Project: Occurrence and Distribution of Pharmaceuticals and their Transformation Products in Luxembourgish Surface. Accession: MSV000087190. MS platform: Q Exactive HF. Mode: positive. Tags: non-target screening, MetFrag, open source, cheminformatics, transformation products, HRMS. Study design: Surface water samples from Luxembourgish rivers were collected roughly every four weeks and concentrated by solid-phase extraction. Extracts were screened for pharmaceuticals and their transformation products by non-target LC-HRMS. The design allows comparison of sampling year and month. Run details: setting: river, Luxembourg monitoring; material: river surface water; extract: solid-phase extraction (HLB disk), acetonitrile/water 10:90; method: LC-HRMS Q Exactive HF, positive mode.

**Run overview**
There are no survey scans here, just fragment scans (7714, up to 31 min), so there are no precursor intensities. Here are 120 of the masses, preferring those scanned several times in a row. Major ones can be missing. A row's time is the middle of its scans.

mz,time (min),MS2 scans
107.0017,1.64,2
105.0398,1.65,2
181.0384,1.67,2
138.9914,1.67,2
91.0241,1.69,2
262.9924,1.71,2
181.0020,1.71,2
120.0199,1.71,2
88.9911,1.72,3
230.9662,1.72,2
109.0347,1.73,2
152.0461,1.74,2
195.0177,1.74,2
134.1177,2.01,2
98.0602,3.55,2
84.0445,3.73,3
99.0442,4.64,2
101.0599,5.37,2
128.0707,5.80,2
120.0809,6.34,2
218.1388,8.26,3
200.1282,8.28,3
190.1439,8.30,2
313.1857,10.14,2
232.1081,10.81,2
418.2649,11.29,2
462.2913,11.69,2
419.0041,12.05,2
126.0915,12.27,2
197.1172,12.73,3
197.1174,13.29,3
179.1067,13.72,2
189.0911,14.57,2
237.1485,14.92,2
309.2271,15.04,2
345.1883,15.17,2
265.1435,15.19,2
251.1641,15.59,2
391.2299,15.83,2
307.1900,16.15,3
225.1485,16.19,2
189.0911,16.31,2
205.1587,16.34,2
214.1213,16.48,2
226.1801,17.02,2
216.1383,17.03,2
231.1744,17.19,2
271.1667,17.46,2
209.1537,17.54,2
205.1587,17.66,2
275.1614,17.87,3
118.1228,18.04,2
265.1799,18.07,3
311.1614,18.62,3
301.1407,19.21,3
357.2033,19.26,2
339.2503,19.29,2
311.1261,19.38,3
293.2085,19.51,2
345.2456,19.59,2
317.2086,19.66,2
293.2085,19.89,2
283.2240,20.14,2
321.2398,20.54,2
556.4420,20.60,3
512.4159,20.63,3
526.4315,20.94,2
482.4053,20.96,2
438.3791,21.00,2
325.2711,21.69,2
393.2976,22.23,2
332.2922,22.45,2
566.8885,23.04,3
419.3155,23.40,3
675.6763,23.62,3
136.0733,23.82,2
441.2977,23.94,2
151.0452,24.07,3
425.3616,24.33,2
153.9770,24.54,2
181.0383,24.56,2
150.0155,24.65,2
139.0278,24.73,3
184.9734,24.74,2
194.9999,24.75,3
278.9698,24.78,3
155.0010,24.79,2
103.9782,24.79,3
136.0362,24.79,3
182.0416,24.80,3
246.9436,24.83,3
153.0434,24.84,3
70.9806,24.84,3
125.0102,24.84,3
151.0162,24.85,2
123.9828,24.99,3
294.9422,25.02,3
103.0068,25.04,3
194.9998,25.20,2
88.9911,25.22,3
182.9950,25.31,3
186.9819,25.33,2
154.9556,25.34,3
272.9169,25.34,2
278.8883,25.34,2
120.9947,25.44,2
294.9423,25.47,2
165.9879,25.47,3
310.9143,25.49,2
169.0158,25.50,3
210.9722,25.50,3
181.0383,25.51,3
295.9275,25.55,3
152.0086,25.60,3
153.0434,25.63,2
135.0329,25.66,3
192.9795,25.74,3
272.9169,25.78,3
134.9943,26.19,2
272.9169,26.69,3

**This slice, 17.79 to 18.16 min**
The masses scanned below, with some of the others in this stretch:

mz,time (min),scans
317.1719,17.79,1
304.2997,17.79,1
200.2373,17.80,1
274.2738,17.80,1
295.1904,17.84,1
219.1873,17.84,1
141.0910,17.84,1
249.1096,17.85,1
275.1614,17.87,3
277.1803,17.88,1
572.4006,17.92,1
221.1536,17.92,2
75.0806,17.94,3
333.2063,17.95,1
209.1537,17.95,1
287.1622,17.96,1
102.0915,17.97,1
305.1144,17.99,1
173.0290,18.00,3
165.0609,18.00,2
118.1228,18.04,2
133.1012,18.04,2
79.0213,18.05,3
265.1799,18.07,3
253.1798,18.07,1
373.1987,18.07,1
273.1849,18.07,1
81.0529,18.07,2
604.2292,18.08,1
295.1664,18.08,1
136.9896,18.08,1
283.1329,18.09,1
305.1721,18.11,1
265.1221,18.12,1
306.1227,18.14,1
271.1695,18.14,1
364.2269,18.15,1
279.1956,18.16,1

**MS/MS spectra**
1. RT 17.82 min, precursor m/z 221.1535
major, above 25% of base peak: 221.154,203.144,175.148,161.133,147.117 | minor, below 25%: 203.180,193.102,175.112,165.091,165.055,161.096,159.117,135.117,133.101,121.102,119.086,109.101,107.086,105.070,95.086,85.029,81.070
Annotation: The ion is C14H21O2+. Confidence 1.00.
Annotated peaks: m/z 221.154 C14H21O2+ precursor | m/z 203.144 C14H19O+ loss of H2O | m/z 175.148 C13H19+ loss of CH2O2 | m/z 175.112 C12H15O+ loss of C2H6O | m/z 165.091 C10H13O2+ loss of C4H8 | m/z 161.133 C12H17+ loss of C2H4O2 | m/z 161.096 C11H13O+ loss of C3H8O | m/z 159.117 C12H15+ loss of C2H6O2 | m/z 147.117 C11H15+ loss of C3H6O2 | m/z 135.117 C10H15+ loss of C4H6O2 | m/z 133.101 C10H13+ loss of C4H8O2 | m/z 121.102 C9H13+ | m/z 119.086 C9H11+ | m/z 109.101 C8H13+ | m/z 107.086 C8H11+ | m/z 105.070 C8H9+ | m/z 95.086 C7H11+ | m/z 85.029 C4H5O2+ | m/z 81.070 C6H9+

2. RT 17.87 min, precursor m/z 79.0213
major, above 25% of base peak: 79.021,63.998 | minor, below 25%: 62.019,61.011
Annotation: C2H6OS, seen as [M+H]+; assigned to Dimethyl sulfoxide, C[S+](C)[O-]. Confidence 0.90.
Candidates for C2H6OS [M+H]+, with the chance of each: 90% Dimethyl sulfoxide, C[S+](C)[O-] | 10% none of these
Annotated peaks: m/z 79.021 C2H7OS+ precursor | m/z 61.011 C2H5S+ loss of H2O

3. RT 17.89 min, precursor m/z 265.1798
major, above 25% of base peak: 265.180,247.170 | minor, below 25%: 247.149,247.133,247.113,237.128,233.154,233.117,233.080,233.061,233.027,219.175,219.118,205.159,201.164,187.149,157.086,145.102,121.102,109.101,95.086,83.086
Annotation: The ion is C16H25O3+. Confidence 1.00.
Annotated peaks: m/z 265.180 C16H25O3+ precursor | m/z 247.170 C16H23O2+ loss of H2O | m/z 233.154 C15H21O2+ loss of CH4O | m/z 219.175 C15H23O+ loss of CH2O2 | m/z 205.159 C14H21O+ loss of C2H4O2 | m/z 201.164 C15H21+ loss of CH2O2 + H2O | m/z 187.149 C14H19+ loss of C2H6O3 | m/z 157.086 C8H13O3+ | m/z 145.102 C11H13+ | m/z 121.102 C9H13+ | m/z 109.101 C8H13+ | m/z 95.086 C7H11+ | m/z 83.086 C6H11+

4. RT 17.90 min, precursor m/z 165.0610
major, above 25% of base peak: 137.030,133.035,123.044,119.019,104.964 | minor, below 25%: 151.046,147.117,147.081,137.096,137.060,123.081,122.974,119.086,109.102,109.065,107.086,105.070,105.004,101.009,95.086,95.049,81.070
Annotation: Probably not a sample metabolite as such: magnesium adduct ion, MgC4H13O5+. Confidence 0.79.

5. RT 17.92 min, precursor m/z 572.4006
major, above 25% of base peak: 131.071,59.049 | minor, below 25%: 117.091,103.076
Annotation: C27H58NO11+; most likely C27H54O11 as [M+NH4]+. No structure assigned. Confidence 0.99.
Candidates for C27H54O11 [M+NH4]+, with the chance of each: 10% CC(O)COC(C)COC(C)COC(C)COC(C)COC(C)COC(C)COC(C)COC(C)C(=O)O (in silico) | 8% CC(O)COC(C)COC(C)COC(C)C(=O)OC(C)COC(C)COC(C)COC(C)COC(C)CO | 7% CC(O)COC(C)COC(C)COC(C)COC(C)COC(C)COC(C)COC(C)COCCC(=O)O | 75% none of these
Annotated peaks: m/z 131.071 C6H11O3+ | m/z 117.091 C6H13O2+ | m/z 103.076 C5H11O2+ | m/z 59.049 C3H7O+

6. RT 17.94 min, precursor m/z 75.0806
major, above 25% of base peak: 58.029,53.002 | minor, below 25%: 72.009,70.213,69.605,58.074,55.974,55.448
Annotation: C4H11O+; most likely C4H10O as [M+H]+. No structure assigned.

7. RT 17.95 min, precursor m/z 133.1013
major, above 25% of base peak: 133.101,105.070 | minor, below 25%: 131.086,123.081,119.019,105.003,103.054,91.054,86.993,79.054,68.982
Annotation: The ion is C10H13+. Confidence 1.00.
Annotated peaks: m/z 133.101 C10H13+ precursor | m/z 105.070 C8H9+ loss of C2H4 | m/z 103.054 C8H7+ loss of C2H6 | m/z 91.054 C7H7+ loss of C3H6 | m/z 79.054 C6H7+ loss of C4H6

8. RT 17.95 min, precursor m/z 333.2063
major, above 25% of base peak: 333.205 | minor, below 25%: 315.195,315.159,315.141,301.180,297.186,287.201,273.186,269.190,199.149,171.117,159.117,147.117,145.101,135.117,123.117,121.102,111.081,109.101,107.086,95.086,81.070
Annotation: The ion is C20H29O4+. Confidence 1.00.
Annotated peaks: m/z 333.205 C20H29O4+ precursor | m/z 315.195 C20H27O3+ loss of H2O | m/z 301.180 C19H25O3+ loss of CH4O | m/z 297.186 C20H25O2+ loss of 2 H2O | m/z 287.201 C19H27O2+ loss of CH2O2 | m/z 273.186 C18H25O2+ loss of C2H4O2 | m/z 269.190 C19H25O+ loss of CH2O2 + H2O | m/z 199.149 C15H19+ | m/z 171.117 C13H15+ | m/z 159.117 C12H15+ | m/z 147.117 C11H15+ | m/z 145.101 C11H13+ | m/z 135.117 C10H15+ | m/z 123.117 C9H15+ | m/z 121.102 C9H13+ | m/z 111.081 C7H11O+ | m/z 109.101 C8H13+ | m/z 107.086 C8H11+ | m/z 95.086 C7H11+ | m/z 81.070 C6H9+

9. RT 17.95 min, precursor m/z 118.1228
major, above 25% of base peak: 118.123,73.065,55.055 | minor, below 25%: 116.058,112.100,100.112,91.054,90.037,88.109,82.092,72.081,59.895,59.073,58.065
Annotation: C6H16NO+; most likely C6H15NO as [M+H]+. No structure assigned. Confidence 0.89.
Candidates for C6H15NO [M+H]+, with the chance of each: 10% 2-(Dimethylamino)-2-methylpropan-1-ol, CN(C)C(C)(C)CO | 8% 4-(dimethylamino)butan-1-ol, CN(C)CCCCO | 82% none of these
Annotated peaks: m/z 118.123 C6H16NO+ precursor | m/z 100.112 C6H14N+ loss of H2O | m/z 73.065 C4H9O+ loss of C2H7N | m/z 72.081 C4H10N+ loss of C2H6O | m/z 58.065 C3H8N+ loss of C3H8O | m/z 55.055 C4H7+

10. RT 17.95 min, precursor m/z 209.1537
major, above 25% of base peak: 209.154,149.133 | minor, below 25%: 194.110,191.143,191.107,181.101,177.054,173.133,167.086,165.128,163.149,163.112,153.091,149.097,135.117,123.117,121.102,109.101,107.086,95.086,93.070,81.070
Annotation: The ion is C13H21O2+. Confidence 1.00.
Annotated peaks: m/z 209.154 C13H21O2+ precursor | m/z 191.143 C13H19O+ loss of H2O | m/z 173.133 C13H17+ loss of 2 H2O | m/z 165.128 C11H17O+ loss of C2H4O | m/z 163.149 C12H19+ loss of CH2O2 | m/z 163.112 C11H15O+ loss of C2H6O | m/z 153.091 C9H13O2+ loss of C4H8 | m/z 149.133 C11H17+ loss of C2H4O2 | m/z 149.097 C10H13O+ loss of C3H8O | m/z 135.117 C10H15+ loss of C3H6O2 | m/z 123.117 C9H15+ loss of C4H6O2 | m/z 121.102 C9H13+ loss of C4H8O2 | m/z 109.101 C8H13+ | m/z 107.086 C8H11+ | m/z 95.086 C7H11+ | m/z 93.070 C7H9+ | m/z 81.070 C6H9+

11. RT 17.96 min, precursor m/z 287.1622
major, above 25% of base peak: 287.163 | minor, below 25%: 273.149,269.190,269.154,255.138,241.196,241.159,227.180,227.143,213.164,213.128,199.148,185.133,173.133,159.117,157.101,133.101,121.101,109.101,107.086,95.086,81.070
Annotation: By mass alone: 173.133 C13H17+, 159.117 C12H15+, 133.101 C10H13+, 121.101 C9H13+, 109.101 C8H13+, 107.086 C8H11+, 95.086 C7H11+, 81.070 C6H9+.

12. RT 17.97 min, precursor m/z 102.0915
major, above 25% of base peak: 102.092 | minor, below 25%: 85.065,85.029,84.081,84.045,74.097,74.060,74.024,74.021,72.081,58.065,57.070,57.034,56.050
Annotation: The ion is C5H12NO+. Confidence 1.00.
Annotated peaks: m/z 102.092 C5H12NO+ precursor | m/z 85.065 C5H9O+ loss of NH3 | m/z 84.081 C5H10N+ loss of H2O | m/z 74.097 C4H12N+ loss of CO | m/z 74.060 C3H8NO+ loss of C2H4 | m/z 72.081 C4H10N+ loss of CH2O | m/z 58.065 C3H8N+ loss of C2H4O | m/z 57.070 C4H9+ loss of CH3NO | m/z 57.034 C3H5O+ loss of C2H7N | m/z 56.050 C3H6N+ loss of C2H6O

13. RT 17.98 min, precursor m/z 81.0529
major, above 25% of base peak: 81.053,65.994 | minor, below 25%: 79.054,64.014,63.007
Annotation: Ion formula probably C5H6N+. What was isolated is the M+1 isotope of that ion.

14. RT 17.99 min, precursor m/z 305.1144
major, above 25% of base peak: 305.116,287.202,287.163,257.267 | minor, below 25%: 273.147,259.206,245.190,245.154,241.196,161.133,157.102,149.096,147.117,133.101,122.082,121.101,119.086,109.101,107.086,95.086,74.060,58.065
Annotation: By mass alone: 161.133 C12H17+, 157.102 C12H13+, 149.096 C10H13O+, 147.117 C11H15+, 133.101 C10H13+, 122.082 C4H12NO3+, 121.101 C9H13+, 119.086 C9H11+, 109.101 C8H13+, 107.086 C8H11+, 95.086 C7H11+, 74.060 C3H8NO+, 58.065 C3H8N+.

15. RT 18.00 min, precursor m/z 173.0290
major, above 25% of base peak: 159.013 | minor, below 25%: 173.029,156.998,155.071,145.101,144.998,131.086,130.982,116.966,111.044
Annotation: Not annotated.

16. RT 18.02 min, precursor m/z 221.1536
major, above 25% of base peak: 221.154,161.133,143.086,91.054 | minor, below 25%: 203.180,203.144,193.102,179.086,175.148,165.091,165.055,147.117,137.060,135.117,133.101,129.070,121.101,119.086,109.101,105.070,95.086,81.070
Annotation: The ion is C14H21O2+. Confidence 1.00.
Annotated peaks: m/z 221.154 C14H21O2+ precursor | m/z 203.144 C14H19O+ loss of H2O | m/z 175.148 C13H19+ loss of CH2O2 | m/z 165.091 C10H13O2+ loss of C4H8 | m/z 161.133 C12H17+ loss of C2H4O2 | m/z 147.117 C11H15+ loss of C3H6O2 | m/z 143.086 C11H11+ | m/z 137.060 C8H9O2+ loss of C6H12 | m/z 135.117 C10H15+ loss of C4H6O2 | m/z 133.101 C10H13+ loss of C4H8O2 | m/z 121.101 C9H13+ | m/z 119.086 C9H11+ | m/z 109.101 C8H13+ | m/z 105.070 C8H9+ | m/z 95.086 C7H11+ | m/z 91.054 C7H7+ | m/z 81.070 C6H9+

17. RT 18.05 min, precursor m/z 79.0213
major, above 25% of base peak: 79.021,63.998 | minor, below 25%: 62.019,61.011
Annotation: C2H6OS, seen as [M+H]+; assigned to Dimethyl sulfoxide, C[S+](C)[O-]. Confidence 0.90.
Candidates for C2H6OS [M+H]+, with the chance of each: 90% Dimethyl sulfoxide, C[S+](C)[O-] | 10% none of these
Annotated peaks: m/z 79.021 C2H7OS+ precursor | m/z 61.011 C2H5S+ loss of H2O

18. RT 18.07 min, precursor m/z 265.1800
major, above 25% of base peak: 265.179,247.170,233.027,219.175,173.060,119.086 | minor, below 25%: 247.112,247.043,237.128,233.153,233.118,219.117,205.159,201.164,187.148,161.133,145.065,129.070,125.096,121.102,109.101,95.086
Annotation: The ion is C16H25O3+. Confidence 1.00.
Annotated peaks: m/z 265.179 C16H25O3+ precursor | m/z 247.170 C16H23O2+ loss of H2O | m/z 233.153 C15H21O2+ loss of CH4O | m/z 219.175 C15H23O+ loss of CH2O2 | m/z 205.159 C14H21O+ loss of C2H4O2 | m/z 201.164 C15H21+ loss of CH2O2 + H2O | m/z 187.148 C14H19+ loss of C2H6O3 | m/z 161.133 C12H17+ | m/z 145.065 C10H9O+ | m/z 129.070 C10H9+ | m/z 125.096 C8H13O+ | m/z 121.102 C9H13+ | m/z 119.086 C9H11+ | m/z 109.101 C8H13+ | m/z 95.086 C7H11+

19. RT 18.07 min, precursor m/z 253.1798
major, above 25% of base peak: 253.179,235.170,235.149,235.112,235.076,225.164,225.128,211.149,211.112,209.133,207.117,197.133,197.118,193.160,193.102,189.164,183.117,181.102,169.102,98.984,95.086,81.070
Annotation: Ion formula probably C15H25O3+.

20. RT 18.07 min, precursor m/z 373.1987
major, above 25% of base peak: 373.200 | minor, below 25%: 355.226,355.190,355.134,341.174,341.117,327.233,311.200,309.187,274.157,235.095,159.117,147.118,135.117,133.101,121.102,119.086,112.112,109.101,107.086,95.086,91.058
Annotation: The ion is C20H30NaO5+. Confidence 0.92.
Candidates for C20H30O5 [M+Na]+, with the chance of each: 23% Andrographolide, C=C1CCC2C(C)(CO)C(O)CCC2(C)C1CC=C1C(=O)OCC1O | 77% none of these
Annotated peaks: m/z 373.200 C20H30NaO5+ precursor | m/z 355.190 C20H28NaO4+ loss of H2O | m/z 341.174 C19H26NaO4+ loss of CH4O | m/z 311.200 C19H28NaO2+ loss of CH2O3 | m/z 274.157 C17H22O3+• | m/z 235.095 C11H16NaO4+ | m/z 159.117 C12H15+ | m/z 147.118 C11H15+ | m/z 135.117 C10H15+ | m/z 133.101 C10H13+ | m/z 121.102 C9H13+ | m/z 119.086 C9H11+ | m/z 109.101 C8H13+ | m/z 107.086 C8H11+ | m/z 95.086 C7H11+

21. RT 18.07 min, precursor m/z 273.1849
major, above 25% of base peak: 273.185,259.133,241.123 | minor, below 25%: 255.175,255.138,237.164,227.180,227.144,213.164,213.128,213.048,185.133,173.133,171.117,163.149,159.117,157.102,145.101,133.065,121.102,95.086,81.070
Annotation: Ion formula probably C18H25O2+. Confidence 0.85.
Annotated peaks: m/z 273.185 C18H25O2+ precursor | m/z 255.175 C18H23O+ loss of H2O | m/z 237.164 C18H21+ loss of 2 H2O | m/z 227.180 C17H23+ loss of CH2O2 | m/z 227.144 C16H19O+ loss of C2H6O | m/z 213.164 C16H21+ loss of C2H4O2 | m/z 213.128 C15H17O+ loss of C3H8O | m/z 185.133 C14H17+ loss of C4H8O2 | m/z 173.133 C13H17+ | m/z 171.117 C13H15+ | m/z 163.149 C12H19+ | m/z 159.117 C12H15+ | m/z 157.102 C12H13+ | m/z 145.101 C11H13+ | m/z 133.065 C9H9O+ | m/z 121.102 C9H13+ | m/z 95.086 C7H11+ | m/z 81.070 C6H9+

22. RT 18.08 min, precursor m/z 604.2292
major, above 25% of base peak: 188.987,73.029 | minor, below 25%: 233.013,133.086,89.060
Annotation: By mass alone: 133.086 C6H13O3+, 89.060 C4H9O2+, 73.029 C3H5O2+. Often a marker: 89.060 (polyethylene glycol unit); isomers are possible. Candidate ion formulas, none certain: C25H44KNO11P+ 0.45.

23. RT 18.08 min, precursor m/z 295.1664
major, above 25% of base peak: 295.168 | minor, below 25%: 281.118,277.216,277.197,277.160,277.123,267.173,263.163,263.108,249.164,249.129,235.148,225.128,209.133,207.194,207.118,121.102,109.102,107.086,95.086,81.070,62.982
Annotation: The ion is C18H24NaO2+. Another ion of the same compound would help confirm this. Confidence 0.93.
Annotated peaks: m/z 295.168 C18H24NaO2+ precursor | m/z 267.173 C17H24NaO+ loss of CO | m/z 235.148 C18H19+ | m/z 225.128 C16H17O+ | m/z 209.133 C16H17+ | m/z 121.102 C9H13+ | m/z 109.102 C8H13+ | m/z 107.086 C8H11+ | m/z 95.086 C7H11+ | m/z 81.070 C6H9+

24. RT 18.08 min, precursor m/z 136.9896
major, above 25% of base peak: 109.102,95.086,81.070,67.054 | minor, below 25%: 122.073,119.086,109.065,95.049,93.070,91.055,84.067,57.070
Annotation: Unassigned.

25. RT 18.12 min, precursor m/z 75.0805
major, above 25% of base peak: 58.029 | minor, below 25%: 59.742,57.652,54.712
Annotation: The ion is C4H11O+. This scan alone may not settle the call.

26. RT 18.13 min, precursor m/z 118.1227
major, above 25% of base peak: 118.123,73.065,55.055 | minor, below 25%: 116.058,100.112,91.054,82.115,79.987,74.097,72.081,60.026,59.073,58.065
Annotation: C6H16NO+; most likely C6H15NO as [M+H]+. No structure assigned. Confidence 0.89.
Candidates for C6H15NO [M+H]+, with the chance of each: 10% 2-(Dimethylamino)-2-methylpropan-1-ol, CN(C)C(C)(C)CO | 8% 4-(dimethylamino)butan-1-ol, CN(C)CCCCO | 82% none of these
Annotated peaks: m/z 118.123 C6H16NO+ precursor | m/z 100.112 C6H14N+ loss of H2O | m/z 74.097 C4H12N+ loss of C2H4O | m/z 73.065 C4H9O+ loss of C2H7N | m/z 72.081 C4H10N+ loss of C2H6O | m/z 58.065 C3H8N+ loss of C3H8O | m/z 55.055 C4H7+

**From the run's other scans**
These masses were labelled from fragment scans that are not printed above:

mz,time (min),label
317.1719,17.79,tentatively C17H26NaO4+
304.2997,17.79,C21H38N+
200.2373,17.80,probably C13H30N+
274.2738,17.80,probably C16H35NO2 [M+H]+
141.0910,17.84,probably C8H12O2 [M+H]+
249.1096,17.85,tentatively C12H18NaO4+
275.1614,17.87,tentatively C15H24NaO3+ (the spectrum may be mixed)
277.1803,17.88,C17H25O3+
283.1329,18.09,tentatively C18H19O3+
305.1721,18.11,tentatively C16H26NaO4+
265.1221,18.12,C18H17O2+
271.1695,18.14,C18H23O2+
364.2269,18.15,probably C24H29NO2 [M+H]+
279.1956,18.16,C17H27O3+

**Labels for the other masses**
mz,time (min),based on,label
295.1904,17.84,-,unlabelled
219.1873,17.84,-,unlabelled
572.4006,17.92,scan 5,probably C27H54O11 [M+NH4]+
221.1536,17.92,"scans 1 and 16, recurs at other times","C14H21O2+ (perhaps background, or a peak's tail)"
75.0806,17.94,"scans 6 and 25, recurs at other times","probably C4H10O [M+H]+ (perhaps background, or a peak's tail)"
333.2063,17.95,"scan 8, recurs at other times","C20H29O4+ (perhaps background, or a peak's tail)"
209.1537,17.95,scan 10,C13H21O2+
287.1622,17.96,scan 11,unlabelled
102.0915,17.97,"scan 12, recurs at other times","C5H12NO+ (perhaps background, or a peak's tail)"
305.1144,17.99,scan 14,unlabelled
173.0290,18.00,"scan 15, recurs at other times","unlabelled (perhaps background, or a peak's tail)"
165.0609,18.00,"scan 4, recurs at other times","probably a magnesium adduct ion (perhaps background, or a peak's tail)"
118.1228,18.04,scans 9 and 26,probably C6H15NO [M+H]+
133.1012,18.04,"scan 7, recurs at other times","C10H13+ (perhaps background, or a peak's tail)"
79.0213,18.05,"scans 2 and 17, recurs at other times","Dimethyl sulfoxide, C2H6OS [M+H]+, usually a lab contaminant (perhaps background, or a peak's tail)"
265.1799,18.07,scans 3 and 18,C16H25O3+
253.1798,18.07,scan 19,tentatively C15H25O3+
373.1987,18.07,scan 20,C20H30NaO5+
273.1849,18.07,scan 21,tentatively C18H25O2+
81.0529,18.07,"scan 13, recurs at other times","perhaps an isotope peak of C5H6N+ (perhaps background, or a peak's tail)"
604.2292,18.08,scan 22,unlabelled
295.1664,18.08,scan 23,probably C18H24NaO2+
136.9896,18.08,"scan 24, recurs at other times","unlabelled (perhaps background, or a peak's tail)"
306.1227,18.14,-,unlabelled